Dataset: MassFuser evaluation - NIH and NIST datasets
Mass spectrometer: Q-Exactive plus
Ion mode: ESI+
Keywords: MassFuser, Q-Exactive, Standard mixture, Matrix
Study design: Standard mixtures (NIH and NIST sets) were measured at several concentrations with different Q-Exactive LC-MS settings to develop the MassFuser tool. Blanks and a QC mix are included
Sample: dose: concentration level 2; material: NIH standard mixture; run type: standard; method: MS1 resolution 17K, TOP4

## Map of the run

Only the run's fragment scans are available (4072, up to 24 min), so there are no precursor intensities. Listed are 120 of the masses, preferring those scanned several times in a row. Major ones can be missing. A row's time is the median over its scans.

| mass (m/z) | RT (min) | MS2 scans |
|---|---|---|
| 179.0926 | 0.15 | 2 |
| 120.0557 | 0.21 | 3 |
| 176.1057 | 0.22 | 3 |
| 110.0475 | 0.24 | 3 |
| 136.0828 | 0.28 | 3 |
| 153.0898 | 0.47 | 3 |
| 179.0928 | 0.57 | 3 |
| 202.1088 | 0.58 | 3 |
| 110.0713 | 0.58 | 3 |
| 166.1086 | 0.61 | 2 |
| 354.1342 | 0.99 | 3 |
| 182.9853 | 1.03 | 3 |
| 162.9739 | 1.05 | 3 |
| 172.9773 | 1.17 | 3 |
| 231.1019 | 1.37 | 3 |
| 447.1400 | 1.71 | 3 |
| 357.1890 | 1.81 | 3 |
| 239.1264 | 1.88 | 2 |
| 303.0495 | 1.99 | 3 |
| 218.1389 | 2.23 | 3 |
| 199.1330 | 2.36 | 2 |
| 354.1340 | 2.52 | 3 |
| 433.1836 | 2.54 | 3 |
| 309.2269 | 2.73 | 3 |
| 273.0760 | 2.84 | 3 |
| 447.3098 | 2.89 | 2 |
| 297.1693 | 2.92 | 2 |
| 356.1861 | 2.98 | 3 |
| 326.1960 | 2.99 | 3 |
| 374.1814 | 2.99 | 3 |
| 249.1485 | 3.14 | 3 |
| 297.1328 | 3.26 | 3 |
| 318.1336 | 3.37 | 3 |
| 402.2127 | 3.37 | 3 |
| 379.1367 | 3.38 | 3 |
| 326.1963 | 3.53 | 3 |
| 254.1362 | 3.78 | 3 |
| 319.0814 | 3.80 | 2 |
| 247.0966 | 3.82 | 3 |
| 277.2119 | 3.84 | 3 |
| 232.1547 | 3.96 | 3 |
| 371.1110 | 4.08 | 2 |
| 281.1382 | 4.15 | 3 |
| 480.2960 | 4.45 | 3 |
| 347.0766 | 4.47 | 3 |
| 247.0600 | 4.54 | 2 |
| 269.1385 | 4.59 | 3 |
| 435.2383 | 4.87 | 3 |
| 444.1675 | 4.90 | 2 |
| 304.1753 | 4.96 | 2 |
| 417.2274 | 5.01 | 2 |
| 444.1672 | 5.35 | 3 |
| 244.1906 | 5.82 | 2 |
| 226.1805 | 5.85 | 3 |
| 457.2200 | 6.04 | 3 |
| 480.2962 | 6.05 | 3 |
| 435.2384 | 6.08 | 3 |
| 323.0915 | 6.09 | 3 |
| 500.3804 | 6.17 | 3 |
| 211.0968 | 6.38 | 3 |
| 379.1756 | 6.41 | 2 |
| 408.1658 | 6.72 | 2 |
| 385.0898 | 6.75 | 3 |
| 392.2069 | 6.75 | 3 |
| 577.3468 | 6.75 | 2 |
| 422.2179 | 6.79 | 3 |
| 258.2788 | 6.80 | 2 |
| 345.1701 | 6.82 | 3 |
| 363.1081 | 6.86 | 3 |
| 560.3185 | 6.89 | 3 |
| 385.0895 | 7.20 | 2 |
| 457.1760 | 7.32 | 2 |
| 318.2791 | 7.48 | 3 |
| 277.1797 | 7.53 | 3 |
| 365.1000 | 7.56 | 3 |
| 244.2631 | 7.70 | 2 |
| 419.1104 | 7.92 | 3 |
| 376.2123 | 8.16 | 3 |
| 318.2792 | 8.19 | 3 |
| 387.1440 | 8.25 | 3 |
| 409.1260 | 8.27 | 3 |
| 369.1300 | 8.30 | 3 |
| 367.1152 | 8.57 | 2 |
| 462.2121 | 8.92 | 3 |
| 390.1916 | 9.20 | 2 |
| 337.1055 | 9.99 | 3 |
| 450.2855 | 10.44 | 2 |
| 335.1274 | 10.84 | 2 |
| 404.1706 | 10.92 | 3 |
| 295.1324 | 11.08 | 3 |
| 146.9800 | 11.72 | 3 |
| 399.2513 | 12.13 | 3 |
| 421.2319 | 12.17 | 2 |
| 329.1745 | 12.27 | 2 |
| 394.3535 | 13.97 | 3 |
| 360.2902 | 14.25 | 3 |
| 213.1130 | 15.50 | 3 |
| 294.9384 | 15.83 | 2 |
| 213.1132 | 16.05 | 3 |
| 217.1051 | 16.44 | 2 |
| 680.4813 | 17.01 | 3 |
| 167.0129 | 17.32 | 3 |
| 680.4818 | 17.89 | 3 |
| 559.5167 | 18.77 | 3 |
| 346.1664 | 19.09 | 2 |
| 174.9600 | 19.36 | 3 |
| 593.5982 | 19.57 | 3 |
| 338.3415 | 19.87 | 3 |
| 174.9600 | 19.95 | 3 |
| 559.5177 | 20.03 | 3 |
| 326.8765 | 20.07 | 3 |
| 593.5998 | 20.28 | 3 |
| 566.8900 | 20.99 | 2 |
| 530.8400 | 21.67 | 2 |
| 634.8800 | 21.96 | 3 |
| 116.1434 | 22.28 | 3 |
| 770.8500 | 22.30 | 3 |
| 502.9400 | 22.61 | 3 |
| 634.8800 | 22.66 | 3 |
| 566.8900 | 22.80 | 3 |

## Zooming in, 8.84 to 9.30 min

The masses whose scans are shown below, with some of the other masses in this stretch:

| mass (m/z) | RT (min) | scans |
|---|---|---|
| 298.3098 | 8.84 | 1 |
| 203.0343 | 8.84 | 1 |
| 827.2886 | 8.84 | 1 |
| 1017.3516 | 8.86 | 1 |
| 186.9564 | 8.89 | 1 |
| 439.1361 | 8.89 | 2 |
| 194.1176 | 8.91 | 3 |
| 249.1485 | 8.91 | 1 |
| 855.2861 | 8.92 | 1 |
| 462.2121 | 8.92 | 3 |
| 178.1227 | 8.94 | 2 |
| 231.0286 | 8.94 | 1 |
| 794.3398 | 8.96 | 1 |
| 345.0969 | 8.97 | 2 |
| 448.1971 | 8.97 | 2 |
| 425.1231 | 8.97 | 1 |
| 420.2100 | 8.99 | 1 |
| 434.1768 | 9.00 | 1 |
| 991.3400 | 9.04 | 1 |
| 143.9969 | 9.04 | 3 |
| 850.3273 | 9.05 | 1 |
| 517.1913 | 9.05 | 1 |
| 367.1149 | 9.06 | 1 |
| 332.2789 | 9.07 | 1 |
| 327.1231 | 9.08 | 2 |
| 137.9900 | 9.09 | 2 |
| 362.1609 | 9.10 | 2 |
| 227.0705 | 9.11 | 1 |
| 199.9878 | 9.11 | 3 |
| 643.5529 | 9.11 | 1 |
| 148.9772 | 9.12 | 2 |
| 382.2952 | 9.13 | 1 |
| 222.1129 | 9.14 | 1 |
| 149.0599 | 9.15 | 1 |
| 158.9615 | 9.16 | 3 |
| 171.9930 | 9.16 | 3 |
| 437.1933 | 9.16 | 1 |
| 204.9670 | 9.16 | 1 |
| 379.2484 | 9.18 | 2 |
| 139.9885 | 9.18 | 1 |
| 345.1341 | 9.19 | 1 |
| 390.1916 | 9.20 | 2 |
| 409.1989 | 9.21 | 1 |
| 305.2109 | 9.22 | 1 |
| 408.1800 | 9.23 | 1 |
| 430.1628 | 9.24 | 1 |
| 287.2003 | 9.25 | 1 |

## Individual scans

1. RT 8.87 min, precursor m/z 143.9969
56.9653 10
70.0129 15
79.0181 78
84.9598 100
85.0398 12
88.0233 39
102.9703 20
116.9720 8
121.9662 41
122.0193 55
Fragments with one fitting formula: 79.0181 C5H3O+. No formula scored well. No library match.

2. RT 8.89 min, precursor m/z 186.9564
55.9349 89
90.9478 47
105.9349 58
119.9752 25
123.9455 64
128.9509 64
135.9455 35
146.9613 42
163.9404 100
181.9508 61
Likely inorganic or metal-containing ion.

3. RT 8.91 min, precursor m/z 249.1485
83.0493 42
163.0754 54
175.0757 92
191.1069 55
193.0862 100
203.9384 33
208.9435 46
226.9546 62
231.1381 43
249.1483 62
Ion C15H21O3+, likely [M+H]+ of C15H20O3; structure open.
Assigned peaks: 83.0493 C5H7O+; 163.0754 C10H11O2+ loss of C5H10O; 175.0757 C11H11O2+ loss of C4H10O; 191.1069 C12H15O2+ loss of C3H6O; 193.0862 C11H13O3+ loss of C4H8; 231.1381 C15H19O2+ loss of H2O; 249.1483 C15H21O3+ (precursor)

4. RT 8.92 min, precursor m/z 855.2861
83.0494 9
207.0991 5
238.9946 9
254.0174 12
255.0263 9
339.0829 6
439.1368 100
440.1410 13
Composition C44H48NaO16+; not identified further. Class: Coumarins and derivatives.
Assigned peaks: 83.0494 C5H7O+; 207.0991 C10H16NaO3+; 254.0174 C12H7NaO5+•; 255.0263 C12H8NaO5+; 339.0829 C17H16NaO6+

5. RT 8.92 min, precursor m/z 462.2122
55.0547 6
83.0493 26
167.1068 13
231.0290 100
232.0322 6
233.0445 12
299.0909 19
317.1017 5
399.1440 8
Ion C24H32NO8+, likely [M+NH4]+ of C24H28O8; structure open.
Assigned peaks: 55.0547 C4H7+; 83.0493 C5H7O+; 167.1068 C10H15O2+; 231.0290 C12H7O5+; 233.0445 C12H9O5+; 299.0909 C17H15O5+; 317.1017 C17H17O6+; 399.1440 C22H23O7+
Ranked candidates for C24H28O8 [M+NH4]+: 0.20 CC=C(C)C(=O)OC(COc1c2occc2c(OC)c2ccc(=O)oc12)C(C)(C)OCC (in silico); 0.80 none of these

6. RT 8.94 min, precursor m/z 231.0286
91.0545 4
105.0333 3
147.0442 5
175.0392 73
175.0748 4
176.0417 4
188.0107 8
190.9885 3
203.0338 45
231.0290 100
Composition C12H7O5+; not identified further.
Assigned peaks: 147.0442 C9H7O2+ loss of C3O3; 175.0392 C10H7O3+ loss of C2O2; 203.0338 C11H7O4+ loss of CO; 231.0290 C12H7O5+ (precursor)

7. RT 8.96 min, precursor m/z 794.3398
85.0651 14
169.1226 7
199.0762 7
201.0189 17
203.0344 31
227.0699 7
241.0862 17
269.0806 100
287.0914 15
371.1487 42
Tentative composition C42H52NO14+. This ion alone may not settle the call.
Assigned peaks: 85.0651 C5H9O+; 169.1226 C10H17O2+; 199.0762 C13H11O2+; 203.0344 C11H7O4+; 227.0699 C14H11O3+; 241.0862 C15H13O3+; 269.0806 C16H13O4+; 287.0914 C16H15O5+; 371.1487 C21H23O6+

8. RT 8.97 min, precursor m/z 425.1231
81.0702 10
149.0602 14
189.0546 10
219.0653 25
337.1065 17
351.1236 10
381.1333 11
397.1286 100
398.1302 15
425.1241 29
Composition C23H21O8+; not identified further.
Assigned peaks: 81.0702 C6H9+; 149.0602 C9H9O2+; 189.0546 C11H9O3+; 219.0653 C12H11O4+; 337.1065 C20H17O5+ loss of C3H4O3; 351.1236 C21H19O5+ loss of C2H2O3; 381.1333 C22H21O6+ loss of CO2; 397.1286 C22H21O7+ loss of CO; 425.1241 C23H21O8+ (precursor)

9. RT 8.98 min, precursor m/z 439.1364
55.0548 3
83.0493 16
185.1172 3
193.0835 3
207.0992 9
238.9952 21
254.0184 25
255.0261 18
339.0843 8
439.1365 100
Composition C22H24NaO8+; not identified further.
Assigned peaks: 55.0548 C4H7+; 83.0493 C5H7O+; 185.1172 C10H17O3+; 193.0835 C9H14NaO3+; 207.0992 C10H16NaO3+; 254.0184 C12H7NaO5+•; 255.0261 C12H8NaO5+; 339.0843 C17H16NaO6+; 439.1365 C22H24NaO8+ (precursor)

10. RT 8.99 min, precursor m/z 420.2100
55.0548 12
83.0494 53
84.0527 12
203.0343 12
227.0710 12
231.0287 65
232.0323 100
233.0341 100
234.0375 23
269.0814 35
Fragments with one fitting formula: 83.0494 C5H7O+, 55.0548 C4H7+. No formula scored well. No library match.

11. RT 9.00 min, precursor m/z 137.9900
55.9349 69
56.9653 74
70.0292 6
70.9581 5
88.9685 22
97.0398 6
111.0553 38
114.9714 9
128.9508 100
Likely inorganic or metal-containing ion.

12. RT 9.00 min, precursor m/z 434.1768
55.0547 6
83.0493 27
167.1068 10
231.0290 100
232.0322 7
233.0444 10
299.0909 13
Fragments with one fitting formula: 83.0493 C5H7O+, 55.0547 C4H7+. Formula candidates: C17H28N3O10+ 0.37. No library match.

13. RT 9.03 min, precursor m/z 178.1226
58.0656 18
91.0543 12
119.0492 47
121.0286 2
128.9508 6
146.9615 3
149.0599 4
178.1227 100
Likely trimethyl(phenacyl)azanium, C[N+](C)(C)CC(=O)c1ccccc1 (C11H16NO, [M]+). This scan alone may not settle the call.
Assigned peaks: 58.0656 C3H8N+ dimethyliminium; 91.0543 C7H7+ loss of C4H9NO; 119.0492 C8H7O+ from *CC(=O)c1ccccc1; 178.1227 C11H16NO+ (precursor)
Ranked candidates for C11H16NO [M]+: 0.72 trimethyl(phenacyl)azanium, C[N+](C)(C)CC(=O)c1ccccc1; 0.28 none of these

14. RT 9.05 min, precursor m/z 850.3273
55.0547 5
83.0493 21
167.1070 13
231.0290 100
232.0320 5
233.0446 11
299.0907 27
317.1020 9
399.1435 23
Ion C44H52NO16+, likely [2M+NH4]+ of C22H24O8; structure open. This ion alone may not settle the call.
Assigned peaks: 55.0547 C4H7+; 83.0493 C5H7O+; 167.1070 C10H15O2+; 231.0290 C12H7O5+; 233.0446 C12H9O5+; 299.0907 C17H15O5+; 317.1020 C17H17O6+; 399.1435 C22H23O7+

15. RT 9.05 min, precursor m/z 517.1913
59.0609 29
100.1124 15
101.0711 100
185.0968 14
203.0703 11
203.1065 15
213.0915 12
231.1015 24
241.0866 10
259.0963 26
Fragments with one fitting formula: 101.0711 C4H9N2O+, 100.1124 C6H14N+, 59.0609 C2H7N2+. No formula scored well. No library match.

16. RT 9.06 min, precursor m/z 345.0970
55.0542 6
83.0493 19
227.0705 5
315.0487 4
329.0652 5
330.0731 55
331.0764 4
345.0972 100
[M+H]+ of C18H16O7; probably Pachypodol, COc1cc(O)c2c(=O)c(OC)c(-c3ccc(O)c(OC)c3)oc2c1 or a near isomer.
Assigned peaks: 55.0542 C4H7+; 83.0493 C5H7O+; 227.0705 C14H11O3+; 315.0487 C16H11O7+ loss of C2H6; 329.0652 C17H13O7+ loss of CH4; 330.0731 C17H14O7+•; 345.0972 C18H17O7+ (precursor)
Ranked candidates for C18H16O7 [M+H]+: 0.39 Pachypodol, COc1cc(O)c2c(=O)c(OC)c(-c3ccc(O)c(OC)c3)oc2c1; 0.14 Ayanin, COc1cc(O)c2c(=O)c(OC)c(-c3ccc(OC)c(O)c3)oc2c1; 0.03 COc1ccc(-c2oc3cc(O)c(OC)cc3c(=O)c2OC)cc1O; 0.44 none of these

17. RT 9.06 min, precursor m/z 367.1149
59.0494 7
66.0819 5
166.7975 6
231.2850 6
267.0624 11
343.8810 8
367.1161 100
Tentative composition C19H20NaO6+.

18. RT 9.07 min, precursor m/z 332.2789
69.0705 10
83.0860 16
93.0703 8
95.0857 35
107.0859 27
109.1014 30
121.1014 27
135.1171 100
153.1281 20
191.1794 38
Ion C18H38NO4+, likely [M+NH4]+ of C18H34O4; structure open.
Assigned peaks: 69.0705 C5H9+; 83.0860 C6H11+; 93.0703 C7H9+; 95.0857 C7H11+; 107.0859 C8H11+; 109.1014 C8H13+; 121.1014 C9H13+; 135.1171 C10H15+; 153.1281 C10H17O+
Ranked candidates for C18H34O4 [M+NH4]+: 0.29 CC(C)CC(C)(C#CC(C)(CC(C)C)OCCO)OCCO; 0.71 none of these

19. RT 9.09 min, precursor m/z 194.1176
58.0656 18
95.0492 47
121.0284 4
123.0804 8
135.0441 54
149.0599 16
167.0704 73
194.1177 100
Ion C11H16NO2+, likely [M+H]+ of C11H15NO2; structure open.
Assigned peaks: 58.0656 C3H8N+; 95.0492 C6H7O+ loss of C5H9NO; 121.0284 C7H5O2+ loss of C4H11N; 123.0804 C8H11O+ loss of C3H5NO; 135.0441 C8H7O2+ loss of C3H9N; 149.0599 C9H9O2+ loss of C2H7N; 194.1177 C11H16NO2+ (precursor)

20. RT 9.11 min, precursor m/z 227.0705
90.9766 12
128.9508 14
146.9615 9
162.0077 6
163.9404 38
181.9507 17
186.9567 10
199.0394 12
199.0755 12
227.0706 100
Tentative composition C14H11O3+.

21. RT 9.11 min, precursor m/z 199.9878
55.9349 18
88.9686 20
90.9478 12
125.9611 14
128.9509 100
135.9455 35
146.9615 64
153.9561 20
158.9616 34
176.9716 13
Likely inorganic or metal-containing ion.

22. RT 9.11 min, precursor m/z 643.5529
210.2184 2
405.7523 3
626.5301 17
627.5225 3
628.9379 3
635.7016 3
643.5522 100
Likely inorganic or metal-containing ion.

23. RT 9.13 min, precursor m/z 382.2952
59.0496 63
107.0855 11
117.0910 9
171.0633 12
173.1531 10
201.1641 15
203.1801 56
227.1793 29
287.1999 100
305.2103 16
Ion C22H40NO4+, likely [M+NH4]+ of C22H36O4; structure open.
Assigned peaks: 59.0496 C3H7O+; 107.0855 C8H11+; 117.0910 C6H13O2+; 173.1531 C10H21O2+; 201.1641 C15H21+; 203.1801 C15H23+; 287.1999 C19H27O2+; 305.2103 C19H29O3+

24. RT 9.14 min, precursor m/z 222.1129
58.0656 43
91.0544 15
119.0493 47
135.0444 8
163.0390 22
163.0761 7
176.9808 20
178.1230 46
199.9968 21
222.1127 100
Tentative composition C12H16NO3+.
Assigned peaks: 58.0656 C3H8N+; 91.0544 C7H7+; 119.0493 C8H7O+; 135.0444 C8H7O2+ loss of C4H9NO; 163.0390 C9H7O3+ loss of C3H9N; 163.0761 C10H11O2+ loss of C2H5NO; 178.1230 C11H16NO+ loss of CO2; 222.1127 C12H16NO3+ (precursor)

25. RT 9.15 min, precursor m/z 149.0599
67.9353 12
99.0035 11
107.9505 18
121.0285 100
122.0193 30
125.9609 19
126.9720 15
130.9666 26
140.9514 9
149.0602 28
Tentative composition C9H9O2+.

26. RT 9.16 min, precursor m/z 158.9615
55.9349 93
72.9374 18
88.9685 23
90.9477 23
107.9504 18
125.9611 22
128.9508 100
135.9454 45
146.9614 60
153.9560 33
Likely salt cluster ion.

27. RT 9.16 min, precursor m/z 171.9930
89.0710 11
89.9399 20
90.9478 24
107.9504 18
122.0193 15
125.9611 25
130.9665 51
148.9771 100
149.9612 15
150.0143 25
Likely inorganic or metal-containing ion.

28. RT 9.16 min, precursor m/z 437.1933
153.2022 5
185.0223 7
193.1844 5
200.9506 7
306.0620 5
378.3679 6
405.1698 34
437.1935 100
Tentative composition C24H30NaO6+.

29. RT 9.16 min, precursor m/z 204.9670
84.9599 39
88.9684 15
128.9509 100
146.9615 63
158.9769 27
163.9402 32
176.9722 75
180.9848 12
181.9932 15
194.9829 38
Likely inorganic or metal-containing ion.

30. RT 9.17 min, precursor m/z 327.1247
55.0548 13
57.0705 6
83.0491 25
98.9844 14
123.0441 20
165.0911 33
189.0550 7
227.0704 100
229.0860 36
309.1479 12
Composition C19H19O5+; not identified further.
Assigned peaks: 55.0548 C4H7+; 57.0705 C4H9+; 83.0491 C5H7O+; 123.0441 C7H7O2+; 165.0911 C10H13O2+; 189.0550 C11H9O3+; 227.0704 C14H11O3+; 229.0860 C14H13O3+ loss of C5H6O2

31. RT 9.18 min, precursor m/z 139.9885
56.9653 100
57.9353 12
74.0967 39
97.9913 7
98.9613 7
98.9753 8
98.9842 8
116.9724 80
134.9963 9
Likely inorganic or metal-containing ion.

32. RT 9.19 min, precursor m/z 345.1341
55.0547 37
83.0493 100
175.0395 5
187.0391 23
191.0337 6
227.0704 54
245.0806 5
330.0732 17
Ion C19H21O6+, likely [M+H]+ of C19H20O6; structure open.
Assigned peaks: 55.0547 C4H7+; 83.0493 C5H7O+; 175.0395 C10H7O3+; 187.0391 C11H7O3+; 191.0337 C10H7O4+; 227.0704 C14H11O3+; 245.0806 C14H13O4+
Ranked candidates for C19H20O6 [M+H]+: 0.24 Isolaserpitin, CC=C(C)C(=O)OC1C(O)c2c(ccc3ccc(=O)oc23)OC1(C)C; 0.06 Lasepitin, CC=C(C)C(=O)OC1c2c(ccc3ccc(=O)oc23)OC(C)(C)C1O; 0.06 CC=C(C)C(=O)OC1c2c(ccc3ccc(=O)oc23)OC1C(C)(C)O; 0.04 CC(C)=CC(=O)OC1C(O)c2c(ccc3ccc(=O)oc23)OC1(C)C; 0.60 none of these

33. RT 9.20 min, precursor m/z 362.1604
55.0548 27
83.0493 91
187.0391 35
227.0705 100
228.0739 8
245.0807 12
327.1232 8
Ion C19H24NO6+, likely [M+NH4]+ of C19H20O6; structure open. Class: Coumarins and derivatives.
Assigned peaks: 55.0548 C4H7+; 83.0493 C5H7O+; 187.0391 C11H7O3+; 227.0705 C14H11O3+; 245.0807 C14H13O4+; 327.1232 C19H19O5+ loss of H2O + NH3
Ranked candidates for C19H20O6 [M+NH4]+: 0.07 CC=C(C)C(=O)OC1c2c(ccc3ccc(=O)oc23)OC1C(C)(C)O; 0.07 CC(C)=CC(=O)OC1C(O)c2c(ccc3ccc(=O)oc23)OC1(C)C; 0.04 CC(C)=CC(=O)OC1c2c(ccc3ccc(=O)oc23)OC(C)(C)C1O; 0.82 none of these

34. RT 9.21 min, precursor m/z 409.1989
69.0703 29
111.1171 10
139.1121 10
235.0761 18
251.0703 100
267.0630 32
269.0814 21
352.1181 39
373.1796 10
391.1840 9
Composition C25H29O5+; not identified further.
Assigned peaks: 69.0703 C5H9+; 111.1171 C8H15+; 139.1121 C9H15O+; 235.0761 C16H11O2+; 251.0703 C16H11O3+; 269.0814 C16H13O4+; 373.1796 C25H25O3+ loss of 2 H2O

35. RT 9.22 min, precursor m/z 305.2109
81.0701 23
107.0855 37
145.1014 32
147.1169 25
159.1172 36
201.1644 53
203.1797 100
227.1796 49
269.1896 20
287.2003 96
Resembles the [M+H]+ spectrum of 4-hydroxy-6-[2-(2-methyl-1,2,4a,5,6,7,8,8a-octahydronaphthalen-1-yl)ethyl]oxan-2-one (CC1C=CC2CCCCC2C1CCC1CC(O)CC(=O)O1, m/z 293.2111); the precursor differs by +C. That gives C19H28O3 ([M+H]+). The formula is firmer than the structure.
Assigned peaks: 81.0701 C6H9+; 107.0855 C8H11+; 145.1014 C11H13+; 147.1169 C11H15+; 159.1172 C12H15+; 201.1644 C15H21+; 227.1796 C17H23+ loss of C2H6O3; 269.1896 C19H25O+ loss of 2 H2O; 287.2003 C19H27O2+ loss of H2O

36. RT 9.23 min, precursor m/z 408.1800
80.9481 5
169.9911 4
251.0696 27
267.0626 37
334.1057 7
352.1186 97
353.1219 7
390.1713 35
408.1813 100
Ion C24H26NO5+, likely [M+H]+ of C24H25NO5; structure open.
Assigned peaks: 251.0696 C16H11O3+; 352.1186 C20H18NO5+ loss of C4H8; 390.1713 C24H24NO4+ loss of H2O; 408.1813 C24H26NO5+ (precursor)

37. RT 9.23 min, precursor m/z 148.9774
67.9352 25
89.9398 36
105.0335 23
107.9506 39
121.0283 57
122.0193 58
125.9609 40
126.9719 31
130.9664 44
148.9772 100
Likely inorganic or metal-containing ion.

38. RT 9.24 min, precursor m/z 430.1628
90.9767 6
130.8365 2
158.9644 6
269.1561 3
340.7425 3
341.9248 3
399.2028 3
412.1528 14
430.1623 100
Appears at about the same time as scan 36, and together they fit one molecule, C24H25NO5, as [M+H]+ there and [M+Na]+ here. So this ion is probably C24H25NNaO5+.

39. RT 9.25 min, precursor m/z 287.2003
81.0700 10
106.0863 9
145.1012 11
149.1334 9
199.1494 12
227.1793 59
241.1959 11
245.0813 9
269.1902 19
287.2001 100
Appears at about the same time as scan 35, and together they fit one molecule, C19H28O3, as [M+H]+ there and [M+H-H2O]+ here. So this ion is probably C19H27O2+.
Assigned peaks: 81.0700 C6H9+; 145.1012 C11H13+; 149.1334 C11H17+; 227.1793 C17H23+ loss of C2H4O2; 241.1959 C18H25+ loss of CH2O2; 269.1902 C19H25O+ loss of H2O; 287.2001 C19H27O2+ (precursor)

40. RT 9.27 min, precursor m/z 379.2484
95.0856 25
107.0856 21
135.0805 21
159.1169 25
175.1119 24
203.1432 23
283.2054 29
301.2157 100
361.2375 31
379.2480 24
C22H34O5, seen as [M+H]+. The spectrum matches 5-[5-(acetyloxymethyl)-1,2,4a-trimethyl-7-oxo-3,4,8,8a-tetrahydro-2H-naphthalen-1-yl]-3-methylpentanoic acid, CC(=O)OCC1=CC(=O)CC2C1(C)CCC(C)C2(C)CCC(C)CC(=O)O (MSI level 2). No standard was run, so an isomer is possible.
Assigned peaks: 95.0856 C7H11+; 107.0856 C8H11+; 135.0805 C9H11O+; 159.1169 C12H15+; 175.1119 C12H15O+; 203.1432 C14H19O+; 283.2054 C20H27O+; 301.2157 C20H29O2+ loss of C2H6O3; 361.2375 C22H33O4+ loss of H2O; 379.2480 C22H35O5+ (precursor)

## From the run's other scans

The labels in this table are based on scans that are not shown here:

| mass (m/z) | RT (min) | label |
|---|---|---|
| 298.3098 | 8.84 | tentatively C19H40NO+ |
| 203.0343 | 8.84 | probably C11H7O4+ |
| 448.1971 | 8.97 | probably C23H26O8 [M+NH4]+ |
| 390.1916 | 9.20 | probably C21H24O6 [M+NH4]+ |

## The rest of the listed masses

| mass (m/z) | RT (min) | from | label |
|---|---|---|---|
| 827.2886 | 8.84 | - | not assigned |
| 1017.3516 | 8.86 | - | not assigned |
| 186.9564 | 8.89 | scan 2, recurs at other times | probably an inorganic or metal-containing ion (perhaps background, or a peak's tail) |
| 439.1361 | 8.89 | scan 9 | C22H24NaO8+ |
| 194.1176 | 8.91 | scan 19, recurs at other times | probably C11H15NO2 [M+H]+ (perhaps background, or a peak's tail) |
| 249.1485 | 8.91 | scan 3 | probably C15H20O3 [M+H]+ |
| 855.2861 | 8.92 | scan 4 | C44H48NaO16+ |
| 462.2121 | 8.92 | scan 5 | probably C24H28O8 [M+NH4]+ |
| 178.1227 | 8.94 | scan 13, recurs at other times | likely trimethyl(phenacyl)azanium, C11H16NO [M]+ (perhaps background, or a peak's tail) |
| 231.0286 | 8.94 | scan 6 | C12H7O5+ |
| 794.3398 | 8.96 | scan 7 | tentatively C42H52NO14+ |
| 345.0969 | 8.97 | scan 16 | likely Pachypodol or an isomer, C18H16O7 [M+H]+ |
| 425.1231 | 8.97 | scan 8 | C23H21O8+ |
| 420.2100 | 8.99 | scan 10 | not assigned |
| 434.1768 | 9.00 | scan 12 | not assigned |
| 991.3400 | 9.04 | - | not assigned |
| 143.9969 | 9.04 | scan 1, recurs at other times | not assigned (perhaps background, or a peak's tail) |
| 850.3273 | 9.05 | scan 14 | probably C22H24O8 [2M+NH4]+ |
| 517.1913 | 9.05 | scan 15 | not assigned |
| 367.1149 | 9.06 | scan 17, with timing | probably [M+Na]+ of the molecule that gives 362.1609 (C19H20O6) |
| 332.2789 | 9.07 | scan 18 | probably C18H34O4 [M+NH4]+ |
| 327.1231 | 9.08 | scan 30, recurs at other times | C19H19O5+ (perhaps background, or a peak's tail) |
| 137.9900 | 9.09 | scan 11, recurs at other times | probably an inorganic or metal-containing ion (perhaps background, or a peak's tail) |
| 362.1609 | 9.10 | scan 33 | probably C19H20O6 [M+NH4]+ |
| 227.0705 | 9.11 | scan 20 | tentatively C14H11O3+ |
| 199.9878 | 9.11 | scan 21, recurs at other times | probably an inorganic or metal-containing ion (perhaps background, or a peak's tail) |
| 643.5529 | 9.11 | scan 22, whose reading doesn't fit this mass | not assigned |
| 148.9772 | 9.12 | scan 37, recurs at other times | probably an inorganic or metal-containing ion (perhaps background, or a peak's tail) |
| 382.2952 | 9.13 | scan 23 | probably C22H36O4 [M+NH4]+ |
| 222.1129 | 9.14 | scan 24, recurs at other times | tentatively C12H16NO3+ (perhaps background, or a peak's tail) |
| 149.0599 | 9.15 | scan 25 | tentatively C9H9O2+ |
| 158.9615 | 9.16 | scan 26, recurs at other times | probably a salt cluster ion (perhaps background, or a peak's tail) |
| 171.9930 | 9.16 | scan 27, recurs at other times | probably an inorganic or metal-containing ion (perhaps background, or a peak's tail) |
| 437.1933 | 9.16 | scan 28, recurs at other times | tentatively C24H30NaO6+ (perhaps background, or a peak's tail) |
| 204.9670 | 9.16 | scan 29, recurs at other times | probably an inorganic or metal-containing ion (perhaps background, or a peak's tail) |
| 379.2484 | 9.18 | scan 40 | putatively 5-[5-(acetyloxymethyl)-1,2,4a-trimethyl-7-oxo-3,4,8,8a-tetrahydro-2H-naphthalen-1-yl]-3-methylpentanoic acid, C22H34O5 [M+H]+ |
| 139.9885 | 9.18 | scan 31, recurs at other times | probably an inorganic or metal-containing ion (perhaps background, or a peak's tail) |
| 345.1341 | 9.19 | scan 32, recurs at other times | probably C19H20O6 [M+H]+ (perhaps background, or a peak's tail) |
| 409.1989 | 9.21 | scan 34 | C25H29O5+ |
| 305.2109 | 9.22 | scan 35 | probably C19H28O3 [M+H]+ |
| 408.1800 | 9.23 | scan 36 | probably C24H25NO5 [M+H]+ |
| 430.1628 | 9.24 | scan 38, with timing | probably [M+Na]+ of the molecule that gives 408.1800 (C24H25NO5) |
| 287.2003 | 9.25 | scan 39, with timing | probably [M+H-H2O]+ of the molecule that gives 305.2109 (C19H28O3) |

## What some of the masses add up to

- At 9.10 min, 2 masses probably come from one molecule, C19H20O6: 362.1609 [M+NH4]+ and 367.1149 [M+Na]+.
- At 9.22 min, 2 masses probably come from one molecule, C19H28O3: 305.2109 [M+H]+ and 287.2003 [M+H-H2O]+.
- At 9.23 min, 2 masses probably come from one molecule, C24H25NO5: 408.1800 [M+H]+ and 430.1628 [M+Na]+.